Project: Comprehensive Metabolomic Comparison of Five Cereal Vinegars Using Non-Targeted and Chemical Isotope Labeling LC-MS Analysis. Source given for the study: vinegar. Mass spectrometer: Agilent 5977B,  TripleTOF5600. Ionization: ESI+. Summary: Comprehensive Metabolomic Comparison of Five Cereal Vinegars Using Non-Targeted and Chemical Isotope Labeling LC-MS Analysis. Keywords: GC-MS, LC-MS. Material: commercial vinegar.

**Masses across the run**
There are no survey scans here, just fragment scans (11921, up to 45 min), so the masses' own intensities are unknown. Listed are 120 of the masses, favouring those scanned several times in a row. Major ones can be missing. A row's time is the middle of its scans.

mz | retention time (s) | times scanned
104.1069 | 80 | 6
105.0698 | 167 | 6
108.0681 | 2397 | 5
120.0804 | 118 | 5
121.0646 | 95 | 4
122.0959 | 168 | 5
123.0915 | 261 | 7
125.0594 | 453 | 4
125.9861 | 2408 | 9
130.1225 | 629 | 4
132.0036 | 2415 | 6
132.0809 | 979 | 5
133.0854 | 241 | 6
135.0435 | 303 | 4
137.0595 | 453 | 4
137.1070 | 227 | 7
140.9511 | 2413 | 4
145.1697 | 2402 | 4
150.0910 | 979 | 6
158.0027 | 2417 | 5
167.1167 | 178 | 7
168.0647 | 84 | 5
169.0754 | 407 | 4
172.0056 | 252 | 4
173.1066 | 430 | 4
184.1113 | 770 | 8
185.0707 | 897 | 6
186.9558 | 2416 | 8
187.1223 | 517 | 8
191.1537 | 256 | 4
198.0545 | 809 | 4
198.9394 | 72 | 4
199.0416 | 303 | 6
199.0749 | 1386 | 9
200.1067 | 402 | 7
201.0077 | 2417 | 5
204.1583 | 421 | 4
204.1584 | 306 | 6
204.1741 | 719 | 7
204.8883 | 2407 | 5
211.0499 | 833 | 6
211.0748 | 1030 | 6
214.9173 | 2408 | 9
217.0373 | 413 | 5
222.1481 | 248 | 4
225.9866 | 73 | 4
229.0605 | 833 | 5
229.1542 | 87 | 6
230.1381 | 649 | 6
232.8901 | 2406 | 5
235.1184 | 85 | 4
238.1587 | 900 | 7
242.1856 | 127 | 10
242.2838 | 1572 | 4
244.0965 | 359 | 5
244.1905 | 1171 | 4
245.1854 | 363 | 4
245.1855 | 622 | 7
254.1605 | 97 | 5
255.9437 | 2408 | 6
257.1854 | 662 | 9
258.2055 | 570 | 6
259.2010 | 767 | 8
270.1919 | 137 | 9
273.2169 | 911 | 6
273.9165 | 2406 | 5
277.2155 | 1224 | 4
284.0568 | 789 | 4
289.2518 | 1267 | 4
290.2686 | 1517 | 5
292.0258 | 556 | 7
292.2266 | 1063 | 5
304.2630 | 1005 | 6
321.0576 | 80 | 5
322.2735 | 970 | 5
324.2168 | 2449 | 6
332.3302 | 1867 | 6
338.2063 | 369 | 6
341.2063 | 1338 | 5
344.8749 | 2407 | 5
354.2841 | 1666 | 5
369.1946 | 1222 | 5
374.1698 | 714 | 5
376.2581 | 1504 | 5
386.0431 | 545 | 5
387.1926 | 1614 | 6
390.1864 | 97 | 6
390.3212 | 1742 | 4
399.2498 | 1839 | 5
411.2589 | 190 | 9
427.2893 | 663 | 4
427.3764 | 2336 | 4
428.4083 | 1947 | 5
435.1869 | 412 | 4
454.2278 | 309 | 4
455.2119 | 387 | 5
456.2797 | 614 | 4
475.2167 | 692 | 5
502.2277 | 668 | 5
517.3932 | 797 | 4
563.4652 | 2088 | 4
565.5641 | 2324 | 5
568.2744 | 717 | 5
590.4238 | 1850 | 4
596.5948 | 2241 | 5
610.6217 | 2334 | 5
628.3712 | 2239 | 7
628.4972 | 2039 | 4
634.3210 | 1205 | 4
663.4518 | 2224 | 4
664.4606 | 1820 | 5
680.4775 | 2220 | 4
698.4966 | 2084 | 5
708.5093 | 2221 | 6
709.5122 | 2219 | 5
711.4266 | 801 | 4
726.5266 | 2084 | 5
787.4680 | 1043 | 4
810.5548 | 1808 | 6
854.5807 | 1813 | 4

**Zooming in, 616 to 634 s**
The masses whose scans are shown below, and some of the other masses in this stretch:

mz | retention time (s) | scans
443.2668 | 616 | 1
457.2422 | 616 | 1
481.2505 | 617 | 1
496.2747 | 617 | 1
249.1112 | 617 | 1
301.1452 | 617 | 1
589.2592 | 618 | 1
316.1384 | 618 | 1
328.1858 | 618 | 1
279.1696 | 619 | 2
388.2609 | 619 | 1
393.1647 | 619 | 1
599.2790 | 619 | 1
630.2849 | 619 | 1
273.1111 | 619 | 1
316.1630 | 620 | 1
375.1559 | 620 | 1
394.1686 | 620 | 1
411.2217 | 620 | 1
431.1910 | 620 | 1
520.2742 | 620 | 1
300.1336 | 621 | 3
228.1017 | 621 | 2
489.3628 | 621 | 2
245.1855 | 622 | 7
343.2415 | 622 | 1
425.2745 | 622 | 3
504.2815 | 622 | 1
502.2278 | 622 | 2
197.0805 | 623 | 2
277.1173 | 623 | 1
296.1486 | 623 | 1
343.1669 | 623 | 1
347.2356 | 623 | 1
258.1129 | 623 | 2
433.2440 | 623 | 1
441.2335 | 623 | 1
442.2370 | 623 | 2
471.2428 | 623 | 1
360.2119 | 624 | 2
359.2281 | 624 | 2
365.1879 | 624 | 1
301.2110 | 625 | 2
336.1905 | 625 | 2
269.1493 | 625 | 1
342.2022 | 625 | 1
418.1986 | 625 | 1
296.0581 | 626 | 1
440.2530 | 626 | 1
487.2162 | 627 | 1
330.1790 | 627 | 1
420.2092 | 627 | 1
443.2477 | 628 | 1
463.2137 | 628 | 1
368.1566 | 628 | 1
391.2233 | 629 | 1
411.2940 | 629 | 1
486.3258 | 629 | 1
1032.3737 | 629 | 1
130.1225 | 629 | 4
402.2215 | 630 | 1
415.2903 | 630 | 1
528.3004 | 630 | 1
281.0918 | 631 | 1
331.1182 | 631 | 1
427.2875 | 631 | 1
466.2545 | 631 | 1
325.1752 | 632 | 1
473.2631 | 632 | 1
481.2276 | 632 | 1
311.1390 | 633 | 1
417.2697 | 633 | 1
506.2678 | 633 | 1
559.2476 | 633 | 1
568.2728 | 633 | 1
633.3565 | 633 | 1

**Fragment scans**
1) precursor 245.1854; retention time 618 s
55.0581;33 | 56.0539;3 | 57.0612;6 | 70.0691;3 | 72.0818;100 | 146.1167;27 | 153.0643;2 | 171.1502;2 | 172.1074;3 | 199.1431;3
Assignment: C12H25N2O3+; most likely C12H24N2O3 as [M+H]+. No structure assigned.
Fragment ions: 72.0818 = C4H10N+ | 146.1167 = C7H16NO2+ (loss of C5H9NO)

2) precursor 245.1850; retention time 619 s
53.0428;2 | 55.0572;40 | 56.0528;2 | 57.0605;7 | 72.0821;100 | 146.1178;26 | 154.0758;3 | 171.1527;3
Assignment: Best ion formula, uncertain: C12H25N2O3+. This spectrum alone may not be enough to confirm it.

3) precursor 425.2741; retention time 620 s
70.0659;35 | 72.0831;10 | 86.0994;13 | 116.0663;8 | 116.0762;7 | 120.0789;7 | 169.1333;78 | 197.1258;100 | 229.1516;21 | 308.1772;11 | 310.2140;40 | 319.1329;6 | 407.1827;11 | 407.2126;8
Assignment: C21H37N4O5+; most likely C21H36N4O5 as [M+H]+. No structure assigned. A better scan would help confirm this.
Fragment ions: 70.0659 = C4H8N+ | 169.1333 = C9H17N2O+ | 197.1258 = C5H17N4O4+ | 308.1772 = C19H22N3O+

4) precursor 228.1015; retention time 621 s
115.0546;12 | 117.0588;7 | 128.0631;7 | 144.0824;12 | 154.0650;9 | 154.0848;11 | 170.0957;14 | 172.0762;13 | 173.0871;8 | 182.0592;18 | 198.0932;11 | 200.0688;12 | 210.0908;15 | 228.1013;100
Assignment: Losses from the precursor: H2O to 210.0908. Formula candidates: C14H14NO2+, score 0.95. Under C14H14NO2+: assigned ions: 210.0908 C14H12NO+, 182.0592 C12H8NO+, 172.0762 C11H10NO+, 170.0957 C12H12N+, 154.0650 C11H8N+, 115.0546 C9H7+. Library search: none.

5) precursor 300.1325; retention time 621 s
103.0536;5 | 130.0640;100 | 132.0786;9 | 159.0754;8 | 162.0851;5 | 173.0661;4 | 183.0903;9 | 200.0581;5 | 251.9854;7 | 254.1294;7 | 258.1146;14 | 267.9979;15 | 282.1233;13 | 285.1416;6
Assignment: Best ion formula, uncertain: C16H18N3O3+. Another ion of the same compound would help confirm this.

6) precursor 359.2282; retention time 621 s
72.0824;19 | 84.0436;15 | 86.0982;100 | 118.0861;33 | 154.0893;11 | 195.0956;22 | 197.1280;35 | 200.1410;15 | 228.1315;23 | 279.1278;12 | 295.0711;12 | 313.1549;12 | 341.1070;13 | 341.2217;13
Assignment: Best ion formula, uncertain: C16H31N4O5+.

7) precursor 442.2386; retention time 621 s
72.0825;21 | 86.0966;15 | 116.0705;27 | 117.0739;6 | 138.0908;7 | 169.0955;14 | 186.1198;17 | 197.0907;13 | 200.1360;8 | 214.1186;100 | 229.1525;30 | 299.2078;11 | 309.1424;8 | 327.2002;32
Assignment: By mass alone: 116.0705 C5H10NO2+, 86.0966 C5H12N+. Commonly read as 86.0966 (leucine or isoleucine immonium), though other structures fit. Formula: undetermined. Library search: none.

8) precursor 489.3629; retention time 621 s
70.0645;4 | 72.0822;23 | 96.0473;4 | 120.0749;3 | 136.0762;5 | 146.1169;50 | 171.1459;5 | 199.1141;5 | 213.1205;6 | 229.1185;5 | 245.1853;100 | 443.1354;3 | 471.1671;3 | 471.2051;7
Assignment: Elutes with scan 1, and the two masses fit one molecule, C12H24N2O3, as [M+H]+ there and [2M+H]+ here. So this ion is probably C24H49N4O6+.
Fragment ions: 136.0762 = C8H10NO+ | 146.1169 = C7H16NO2+ | 213.1205 = C5H17N4O5+ | 229.1185 = C10H17N2O4+ | 245.1853 = C12H25N2O3+

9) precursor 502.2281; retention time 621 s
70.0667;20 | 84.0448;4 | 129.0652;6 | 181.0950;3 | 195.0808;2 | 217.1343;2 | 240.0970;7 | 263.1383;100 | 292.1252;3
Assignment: Composition C24H32N5O7+; not identified further. Class: Polypeptides.
Fragment ions: 84.0448 = C4H6NO+ | 129.0652 = C5H9N2O2+ | 240.0970 = C10H14N3O4+ | 263.1383 = C14H19N2O3+

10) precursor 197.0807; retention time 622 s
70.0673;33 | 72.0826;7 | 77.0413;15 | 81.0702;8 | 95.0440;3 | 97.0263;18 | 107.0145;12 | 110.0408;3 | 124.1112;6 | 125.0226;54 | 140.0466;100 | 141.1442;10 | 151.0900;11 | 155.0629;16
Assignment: Tentatively 3',5'-Dimethoxy-4'-hydroxyacetophenone, COc1cc(C(C)=O)cc(OC)c1O or a related isomer (C10H12O4, [M+H]+).
Candidates for C10H12O4 [M+H]+, with the chance of each: 3',5'-Dimethoxy-4'-hydroxyacetophenone, COc1cc(C(C)=O)cc(OC)c1O, p=0.44 | other, p=0.56
Fragment ions: 81.0702 = C6H9+ | 125.0226 = C6H5O3+ (loss of C4H8O) | 140.0466 = C7H8O3+•

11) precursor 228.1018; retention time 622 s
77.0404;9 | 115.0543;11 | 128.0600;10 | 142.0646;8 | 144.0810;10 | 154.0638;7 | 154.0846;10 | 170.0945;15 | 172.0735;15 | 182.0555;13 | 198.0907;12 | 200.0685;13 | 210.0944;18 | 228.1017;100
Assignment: Composition C14H14NO2+; not identified further. A better scan would help confirm this.

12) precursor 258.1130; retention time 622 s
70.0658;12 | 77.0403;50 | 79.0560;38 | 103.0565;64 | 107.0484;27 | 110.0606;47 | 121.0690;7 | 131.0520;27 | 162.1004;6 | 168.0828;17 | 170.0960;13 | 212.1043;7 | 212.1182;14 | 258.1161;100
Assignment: By mass alone: 170.0960 C12H12N+, 110.0606 C6H8NO+, 70.0658 C4H8N+. Commonly read as 70.0658 (proline immonium), though other structures fit. Formula: undetermined. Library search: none.

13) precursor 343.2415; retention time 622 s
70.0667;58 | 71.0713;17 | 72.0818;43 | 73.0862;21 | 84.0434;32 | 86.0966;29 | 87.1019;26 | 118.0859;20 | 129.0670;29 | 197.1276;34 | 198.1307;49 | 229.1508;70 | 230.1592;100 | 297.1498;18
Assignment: Best ion formula, uncertain: C17H32N3O4+. The selected precursor is its M+1 isotope peak.

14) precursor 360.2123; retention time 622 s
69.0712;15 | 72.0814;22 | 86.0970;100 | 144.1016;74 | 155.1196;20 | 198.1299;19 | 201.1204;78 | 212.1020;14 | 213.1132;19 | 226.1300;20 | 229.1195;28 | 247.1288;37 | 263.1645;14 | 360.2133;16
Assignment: C16H30N3O6+; most likely C16H29N3O6 as [M+H]+. No structure assigned. A better scan would help confirm this.
Candidates for C16H29N3O6 [M+H]+, with the chance of each: Ile-Asp-Ile, CCC(C)C(N)C(=O)NC(CC(=O)O)C(=O)NC(C(=O)O)C(C)CC, p=0.07 | Leu-Asp-Ile, CCC(C)C(NC(=O)C(CC(=O)O)NC(=O)C(N)CC(C)C)C(=O)O, p=0.05 | Asp-Ile-Ile, CCC(C)C(NC(=O)C(NC(=O)C(N)CC(=O)O)C(C)CC)C(=O)O, p=0.05 | Leu-Asp-Leu, CC(C)CC(N)C(=O)NC(CC(=O)O)C(=O)NC(CC(C)C)C(=O)O, p=0.04 | Asp-Ile-Leu, CCC(C)C(NC(=O)C(N)CC(=O)O)C(=O)NC(CC(C)C)C(=O)O, p=0.04 | other, p=0.75
Fragment ions: 72.0814 = C4H10N+ | 86.0970 = C5H12N+ | 144.1016 = C7H14NO2+ | 212.1020 = C9H14N3O3+ | 213.1132 = C11H17O4+ | 226.1300 = C8H20NO6+ | 229.1195 = C10H17N2O4+ | 247.1288 = C10H19N2O5+ | 263.1645 = C14H21N3O2+• | 360.2133 = C16H30N3O6+ precursor

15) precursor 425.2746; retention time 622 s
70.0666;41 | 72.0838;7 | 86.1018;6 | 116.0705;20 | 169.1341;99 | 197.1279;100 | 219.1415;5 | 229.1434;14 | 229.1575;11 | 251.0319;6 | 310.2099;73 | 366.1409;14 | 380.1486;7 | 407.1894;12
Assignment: C21H37N4O5+; most likely C21H36N4O5 as [M+H]+. No structure assigned. A better scan would help confirm this.
Fragment ions: 116.0705 = C5H10NO2+ | 169.1341 = C9H17N2O+ | 197.1279 = C10H17N2O2+

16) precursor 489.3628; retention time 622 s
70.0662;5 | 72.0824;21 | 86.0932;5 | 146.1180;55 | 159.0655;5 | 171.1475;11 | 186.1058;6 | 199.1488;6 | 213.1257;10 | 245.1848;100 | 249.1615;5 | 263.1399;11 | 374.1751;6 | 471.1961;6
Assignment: Appears at about the same time as scan 1, and the two masses fit one molecule, C12H24N2O3, as [M+H]+ there and [2M+H]+ here. That would make the ion C24H49N4O6+.
Fragment ions: 70.0662 = C4H8N+ | 146.1180 = C7H16NO2+ | 199.1488 = C15H19+ | 245.1848 = C12H25N2O3+ | 249.1615 = C14H21N2O2+ | 263.1399 = C14H19N2O3+

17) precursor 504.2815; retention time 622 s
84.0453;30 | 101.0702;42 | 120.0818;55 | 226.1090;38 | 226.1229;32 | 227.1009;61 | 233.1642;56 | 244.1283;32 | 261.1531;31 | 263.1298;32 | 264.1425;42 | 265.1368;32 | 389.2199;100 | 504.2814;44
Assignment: Best ion formula, uncertain: C25H38N5O6+.
Fragment ions: 84.0453 = C4H6NO+ | 101.0702 = C4H9N2O+ | 120.0818 = C8H10N+ | 226.1229 = C15H16NO+ | 227.1009 = C8H13N5O3+• | 233.1642 = C14H21N2O+ | 244.1283 = C10H18N3O4+ | 261.1531 = C19H19N+• | 389.2199 = C20H29N4O4+ | 504.2814 = C25H38N5O6+ precursor

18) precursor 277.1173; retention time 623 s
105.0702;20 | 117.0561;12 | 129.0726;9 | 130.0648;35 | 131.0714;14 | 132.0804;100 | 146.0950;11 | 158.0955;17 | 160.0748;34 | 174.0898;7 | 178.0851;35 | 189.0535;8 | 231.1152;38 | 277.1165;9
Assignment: C14H17N2O4+; most likely C14H16N2O4 as [M+H]+. No structure assigned.
Candidates for C14H16N2O4 [M+H]+, with the chance of each: 2-(4-carbamoyl-2-oxopyrrolidin-1-yl)-3-phenylpropanoic acid, NC(=O)C1CC(=O)N(C(Cc2ccccc2)C(=O)O)C1, p=0.17 | other, p=0.83
Fragment ions: 105.0702 = C8H9+ | 130.0648 = C9H8N+ | 131.0714 = C6H11O3+ | 132.0804 = C9H10N+ | 158.0955 = C11H12N+ | 160.0748 = C10H10NO+ | 189.0535 = C11H9O3+ (loss of C3H8N2O) | 277.1165 = C14H17N2O4+ precursor

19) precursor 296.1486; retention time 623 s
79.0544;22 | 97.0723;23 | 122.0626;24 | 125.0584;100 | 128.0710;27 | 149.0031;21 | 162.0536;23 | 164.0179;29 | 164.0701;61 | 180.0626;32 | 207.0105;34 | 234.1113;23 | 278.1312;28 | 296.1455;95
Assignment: By mass alone: 79.0544 C6H7+. Formula: undetermined. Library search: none.

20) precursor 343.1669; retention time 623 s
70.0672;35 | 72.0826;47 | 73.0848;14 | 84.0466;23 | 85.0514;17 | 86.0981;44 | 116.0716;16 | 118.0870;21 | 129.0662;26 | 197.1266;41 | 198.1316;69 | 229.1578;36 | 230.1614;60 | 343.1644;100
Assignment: By mass alone: 118.0870 C5H12NO2+, 116.0716 C5H10NO2+. Formula: undetermined. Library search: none.

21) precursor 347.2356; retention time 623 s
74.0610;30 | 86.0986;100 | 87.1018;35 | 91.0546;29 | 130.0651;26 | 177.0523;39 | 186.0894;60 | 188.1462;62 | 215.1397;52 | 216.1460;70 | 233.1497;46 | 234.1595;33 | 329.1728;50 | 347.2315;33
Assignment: By mass alone: 130.0651 C9H8N+, 91.0546 C7H7+, 74.0610 C3H8NO+. Commonly read as 130.0651 (indole methylene), 91.0546 (benzyl or tropylium), though other structures fit. Formula: undetermined. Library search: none.

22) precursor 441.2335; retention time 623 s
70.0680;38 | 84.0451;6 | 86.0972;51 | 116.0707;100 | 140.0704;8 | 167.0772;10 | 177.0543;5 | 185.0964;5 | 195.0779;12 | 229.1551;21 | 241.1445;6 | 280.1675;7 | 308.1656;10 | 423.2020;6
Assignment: C20H33N4O7+; most likely C20H32N4O7 as [M+H]+. No structure assigned.
Candidates for C20H32N4O7 [M+H]+, with the chance of each: CCC(C)C(NC(=O)C(NC(=O)C1CCC(=O)N1)C(C)O)C(=O)N1CCCC1C(=O)O (in silico), p=0.05 | CC(C)CC(NC(=O)C(NC(=O)C1CCC(=O)N1)C(C)O)C(=O)N1CCCC1C(=O)O (in silico), p=0.05 | other, p=0.90
Fragment ions: 84.0451 = C4H6NO+ | 86.0972 = C5H12N+ | 116.0707 = C5H10NO2+ | 140.0704 = C7H10NO2+ | 177.0543 = C10H9O3+ | 185.0964 = C13H13O+ | 195.0779 = C9H11N2O3+ | 229.1551 = C11H21N2O3+

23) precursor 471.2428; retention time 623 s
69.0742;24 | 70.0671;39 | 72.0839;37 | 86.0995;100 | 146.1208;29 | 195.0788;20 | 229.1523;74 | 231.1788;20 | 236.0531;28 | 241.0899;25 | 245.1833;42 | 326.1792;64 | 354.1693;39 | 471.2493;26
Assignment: Best ion formula, uncertain: C21H35N4O8+. This spectrum alone may not be enough to confirm it.

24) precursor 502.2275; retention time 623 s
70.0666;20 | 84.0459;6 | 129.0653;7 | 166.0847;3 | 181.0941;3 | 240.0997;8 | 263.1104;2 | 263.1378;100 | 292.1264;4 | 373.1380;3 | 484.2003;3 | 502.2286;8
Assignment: C24H32N5O7+; most likely C24H31N5O7 as [M+H]+. No structure assigned.
Candidates for C24H31N5O7 [M+H]+, with the chance of each: NC(=O)CCC(NC(=O)C1CCC(=O)N1)C(=O)N1CCCC1C(=O)NC(Cc1ccccc1)C(=O)O (in silico), p=0.17 | other, p=0.83
Fragment ions: 129.0653 = C5H9N2O2+ | 502.2286 = C24H32N5O7+ precursor

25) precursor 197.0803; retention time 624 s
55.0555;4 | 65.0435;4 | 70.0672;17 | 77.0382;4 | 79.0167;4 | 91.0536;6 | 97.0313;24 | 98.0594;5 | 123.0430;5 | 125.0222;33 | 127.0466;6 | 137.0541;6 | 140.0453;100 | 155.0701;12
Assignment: Composition C10H13O4+; not identified further. A better scan would help confirm this.

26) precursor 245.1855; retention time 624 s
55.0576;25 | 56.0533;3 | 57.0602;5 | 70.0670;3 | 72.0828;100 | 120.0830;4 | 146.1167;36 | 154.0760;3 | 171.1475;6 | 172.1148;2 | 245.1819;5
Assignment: Composition C12H25N2O3+; not identified further. A better scan would help confirm this. Some main peaks are unassigned, so the spectrum may be mixed.

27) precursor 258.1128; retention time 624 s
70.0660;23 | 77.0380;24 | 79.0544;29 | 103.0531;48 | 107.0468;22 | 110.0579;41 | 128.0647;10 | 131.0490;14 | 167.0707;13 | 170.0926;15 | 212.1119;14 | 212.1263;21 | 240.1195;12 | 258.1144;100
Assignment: By mass alone: 79.0544 C6H7+, 70.0660 C4H8N+. Commonly read as 70.0660 (proline immonium), though other structures fit. Formula: undetermined. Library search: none.

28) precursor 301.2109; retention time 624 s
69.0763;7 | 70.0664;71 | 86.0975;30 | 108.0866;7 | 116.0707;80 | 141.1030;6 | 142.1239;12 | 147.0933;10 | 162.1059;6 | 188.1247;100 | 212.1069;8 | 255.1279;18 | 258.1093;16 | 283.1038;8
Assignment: Best ion formula, uncertain: C15H29N2O4+. A better scan would help confirm this.

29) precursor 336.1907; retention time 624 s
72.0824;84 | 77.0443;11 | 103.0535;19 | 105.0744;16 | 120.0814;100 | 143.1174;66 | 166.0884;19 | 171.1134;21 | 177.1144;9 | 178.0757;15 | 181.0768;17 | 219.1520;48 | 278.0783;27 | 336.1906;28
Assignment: C17H26N3O4+; most likely C17H25N3O4 as [M+H]+. No structure assigned.
Candidates for C17H25N3O4 [M+H]+, with the chance of each: Val-Ala-Phe, CC(NC(=O)C(N)C(C)C)C(=O)NC(Cc1ccccc1)C(=O)O, p=0.20 | Ala-Val-Phe, CC(N)C(=O)NC(C(=O)NC(Cc1ccccc1)C(=O)O)C(C)C, p=0.13 | Val-Phe-Ala, CC(NC(=O)C(Cc1ccccc1)NC(=O)C(N)C(C)C)C(=O)O, p=0.05 | other, p=0.62
Fragment ions: 103.0535 = C8H7+ | 120.0814 = C8H10N+ | 143.1174 = C7H15N2O+ | 171.1134 = C8H15N2O2+ | 181.0768 = C12H9N2+ | 336.1906 = C17H26N3O4+ precursor

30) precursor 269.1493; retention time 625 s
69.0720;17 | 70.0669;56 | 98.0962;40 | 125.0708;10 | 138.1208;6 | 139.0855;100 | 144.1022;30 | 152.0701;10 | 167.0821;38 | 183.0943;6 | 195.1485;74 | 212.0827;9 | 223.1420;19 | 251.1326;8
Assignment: Losses from the precursor: C2H2O3 to 195.1485. By mass alone: 98.0962 C6H12N+. Formula: undetermined. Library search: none.

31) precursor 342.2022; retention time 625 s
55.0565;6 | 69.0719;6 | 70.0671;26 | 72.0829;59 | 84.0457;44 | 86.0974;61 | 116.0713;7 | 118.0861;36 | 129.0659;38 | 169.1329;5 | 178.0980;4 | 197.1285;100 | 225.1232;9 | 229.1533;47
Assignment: Composition C16H28N3O5+; not identified further.
Candidates, with the chance of each: Glu-Ile-Val, CCC(C)C(NC(=O)C(N)CCC(=O)O)C(=O)NC(C(=O)O)C(C)C as [M+H-H2O]+, p=0.11 | CCC(C)C(NC(=O)C1CCC(=O)N1)C(=O)NC(C(=O)O)C(C)C as [M+H]+ (in silico), p=0.09 | other, p=0.80
Fragment ions: 86.0974 = C5H12N+ | 116.0713 = C5H10NO2+ | 118.0861 = C5H12NO2+ | 129.0659 = C5H9N2O2+ | 169.1329 = C9H17N2O+ | 178.0980 = C9H12N3O+ | 197.1285 = C10H17N2O2+ | 225.1232 = C11H17N2O3+ | 229.1533 = C11H21N2O3+

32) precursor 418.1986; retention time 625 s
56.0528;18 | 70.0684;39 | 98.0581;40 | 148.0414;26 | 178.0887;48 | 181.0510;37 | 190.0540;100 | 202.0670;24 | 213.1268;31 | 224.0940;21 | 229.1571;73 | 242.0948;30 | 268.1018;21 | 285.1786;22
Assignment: Formula: undetermined. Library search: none.

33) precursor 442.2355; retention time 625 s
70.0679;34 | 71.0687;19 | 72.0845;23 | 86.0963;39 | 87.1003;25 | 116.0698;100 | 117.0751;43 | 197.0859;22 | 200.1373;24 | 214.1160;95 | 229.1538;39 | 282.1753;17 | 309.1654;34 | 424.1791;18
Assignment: Best ion formula, uncertain: C20H33N4O7+. The selected precursor is its M+1 isotope peak.

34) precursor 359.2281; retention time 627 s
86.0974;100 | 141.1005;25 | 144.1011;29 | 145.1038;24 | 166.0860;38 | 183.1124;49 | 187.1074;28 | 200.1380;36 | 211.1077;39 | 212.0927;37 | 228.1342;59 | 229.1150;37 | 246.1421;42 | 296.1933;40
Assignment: Tentatively Leu-Asn-Ile, CCC(C)C(NC(=O)C(CC(N)=O)NC(=O)C(N)CC(C)C)C(=O)O or a related isomer (C16H30N4O5, [M+H]+).
Candidates for C16H30N4O5 [M+H]+, with the chance of each: Leu-Asn-Ile, CCC(C)C(NC(=O)C(CC(N)=O)NC(=O)C(N)CC(C)C)C(=O)O, p=0.17 | Ile-Asn-Ile, CCC(C)C(N)C(=O)NC(CC(N)=O)C(=O)NC(C(=O)O)C(C)CC, p=0.12 | Ile-Asn-Leu, CCC(C)C(N)C(=O)NC(CC(N)=O)C(=O)NC(CC(C)C)C(=O)O, p=0.07 | Leu-Asn-Leu, CC(C)CC(N)C(=O)NC(CC(N)=O)C(=O)NC(CC(C)C)C(=O)O, p=0.06 | other, p=0.58
Fragment ions: 86.0974 = C5H12N+ | 144.1011 = C7H14NO2+ | 166.0860 = C9H12NO2+ | 183.1124 = C9H15N2O2+ | 187.1074 = C8H15N2O3+ | 211.1077 = C10H15N2O3+ | 212.0927 = C10H14NO4+ | 228.1342 = C10H18N3O3+

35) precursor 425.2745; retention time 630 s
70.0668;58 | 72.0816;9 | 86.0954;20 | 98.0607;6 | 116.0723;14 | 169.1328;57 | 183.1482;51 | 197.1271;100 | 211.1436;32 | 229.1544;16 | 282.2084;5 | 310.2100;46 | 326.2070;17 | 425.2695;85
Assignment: By mass alone: 98.0607 C5H8NO+, 86.0954 C5H12N+, 72.0816 C4H10N+. Commonly read as 86.0954 (leucine or isoleucine immonium), though other structures fit. Formula: undetermined. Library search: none.

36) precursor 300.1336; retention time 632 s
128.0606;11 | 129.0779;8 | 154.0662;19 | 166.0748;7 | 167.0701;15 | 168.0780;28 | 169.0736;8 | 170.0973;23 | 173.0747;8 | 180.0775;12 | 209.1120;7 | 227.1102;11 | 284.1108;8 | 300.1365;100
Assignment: Best ion formula, uncertain: C16H18N3O3+.
Fragment ions: 154.0662 = C11H8N+ | 166.0748 = C8H10N2O2+• | 167.0701 = C9H11O3+ | 169.0736 = C8H11NO3+• | 170.0973 = C12H12N+ | 180.0775 = C8H10N3O2+ | 300.1365 = C16H18N3O3+ precursor

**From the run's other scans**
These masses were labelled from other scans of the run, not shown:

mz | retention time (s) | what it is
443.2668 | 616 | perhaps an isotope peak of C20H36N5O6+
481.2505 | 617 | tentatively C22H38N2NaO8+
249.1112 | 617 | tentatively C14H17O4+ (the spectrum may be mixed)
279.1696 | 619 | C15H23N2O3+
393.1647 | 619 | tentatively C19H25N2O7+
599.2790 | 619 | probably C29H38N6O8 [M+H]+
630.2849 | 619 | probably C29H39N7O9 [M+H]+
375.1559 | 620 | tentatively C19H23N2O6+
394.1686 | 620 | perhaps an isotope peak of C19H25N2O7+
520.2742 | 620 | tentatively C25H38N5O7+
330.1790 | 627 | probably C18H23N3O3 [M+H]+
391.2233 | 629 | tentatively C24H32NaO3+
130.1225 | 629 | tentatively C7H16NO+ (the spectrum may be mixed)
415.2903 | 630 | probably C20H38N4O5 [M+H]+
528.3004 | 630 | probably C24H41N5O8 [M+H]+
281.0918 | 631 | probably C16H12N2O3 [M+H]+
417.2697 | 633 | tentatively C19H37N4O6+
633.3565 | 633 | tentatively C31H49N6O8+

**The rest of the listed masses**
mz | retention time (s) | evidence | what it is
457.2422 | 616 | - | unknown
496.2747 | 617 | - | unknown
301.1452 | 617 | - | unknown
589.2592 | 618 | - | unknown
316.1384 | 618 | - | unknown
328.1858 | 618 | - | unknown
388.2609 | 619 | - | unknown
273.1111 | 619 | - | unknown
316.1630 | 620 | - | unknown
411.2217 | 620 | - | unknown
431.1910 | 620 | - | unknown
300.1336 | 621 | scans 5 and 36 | tentatively C16H18N3O3+
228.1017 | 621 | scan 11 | probably C14H14NO2+
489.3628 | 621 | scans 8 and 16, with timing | probably [2M+H]+ of the molecule that gives 245.1855 (C12H24N2O3)
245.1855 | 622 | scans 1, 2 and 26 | probably C12H24N2O3 [M+H]+
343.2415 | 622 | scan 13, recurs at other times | perhaps an isotope peak of C17H32N3O4+ (perhaps background, or a peak's tail)
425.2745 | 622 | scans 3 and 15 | probably C21H36N4O5 [M+H]+
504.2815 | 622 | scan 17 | tentatively C25H38N5O6+
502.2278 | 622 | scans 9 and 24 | probably C24H31N5O7 [M+H]+
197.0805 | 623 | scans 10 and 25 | tentatively 3',5'-Dimethoxy-4'-hydroxyacetophenone or an isomer, C10H12O4 [M+H]+
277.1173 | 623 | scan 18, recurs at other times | probably C14H16N2O4 [M+H]+ (perhaps background, or a peak's tail)
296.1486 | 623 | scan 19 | unknown
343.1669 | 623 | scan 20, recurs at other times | unknown (perhaps background, or a peak's tail)
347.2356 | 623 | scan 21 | unknown
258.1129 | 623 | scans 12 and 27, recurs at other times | unknown (perhaps background, or a peak's tail)
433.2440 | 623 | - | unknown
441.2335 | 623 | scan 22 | probably C20H32N4O7 [M+H]+
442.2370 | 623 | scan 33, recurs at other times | perhaps an isotope peak of C20H33N4O7+ (perhaps background, or a peak's tail)
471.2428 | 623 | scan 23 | tentatively C21H35N4O8+
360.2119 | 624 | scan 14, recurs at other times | probably C16H29N3O6 [M+H]+ (perhaps background, or a peak's tail)
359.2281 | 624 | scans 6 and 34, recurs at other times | tentatively Leu-Asn-Ile or an isomer, C16H30N4O5 [M+H]+ (perhaps background, or a peak's tail)
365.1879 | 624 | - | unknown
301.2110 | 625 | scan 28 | tentatively C15H29N2O4+
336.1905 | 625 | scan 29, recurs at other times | probably C17H25N3O4 [M+H]+ (perhaps background, or a peak's tail)
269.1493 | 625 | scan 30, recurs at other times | unknown (perhaps background, or a peak's tail)
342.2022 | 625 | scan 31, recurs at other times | C16H28N3O5+ (perhaps background, or a peak's tail)
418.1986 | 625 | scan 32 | unknown
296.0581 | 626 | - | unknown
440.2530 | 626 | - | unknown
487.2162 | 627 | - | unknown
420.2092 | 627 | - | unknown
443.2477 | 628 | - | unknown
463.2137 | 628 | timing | probably [M+Na]+ of the molecule that gives 441.2335 (C20H32N4O7)
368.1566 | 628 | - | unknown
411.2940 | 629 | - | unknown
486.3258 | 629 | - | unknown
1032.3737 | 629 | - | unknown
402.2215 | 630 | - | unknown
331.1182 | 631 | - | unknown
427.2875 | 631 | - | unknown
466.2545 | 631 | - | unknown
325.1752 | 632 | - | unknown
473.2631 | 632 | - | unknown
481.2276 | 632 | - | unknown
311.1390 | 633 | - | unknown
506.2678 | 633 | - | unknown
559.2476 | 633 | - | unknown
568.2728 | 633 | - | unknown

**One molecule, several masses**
- At 622 s, 2 masses probably come from one molecule, C12H24N2O3: 245.1855 [M+H]+ and 489.3628 [2M+H]+.
- At 623 s, 2 masses probably come from one molecule, C20H32N4O7: 441.2335 [M+H]+ and 463.2137 [M+Na]+.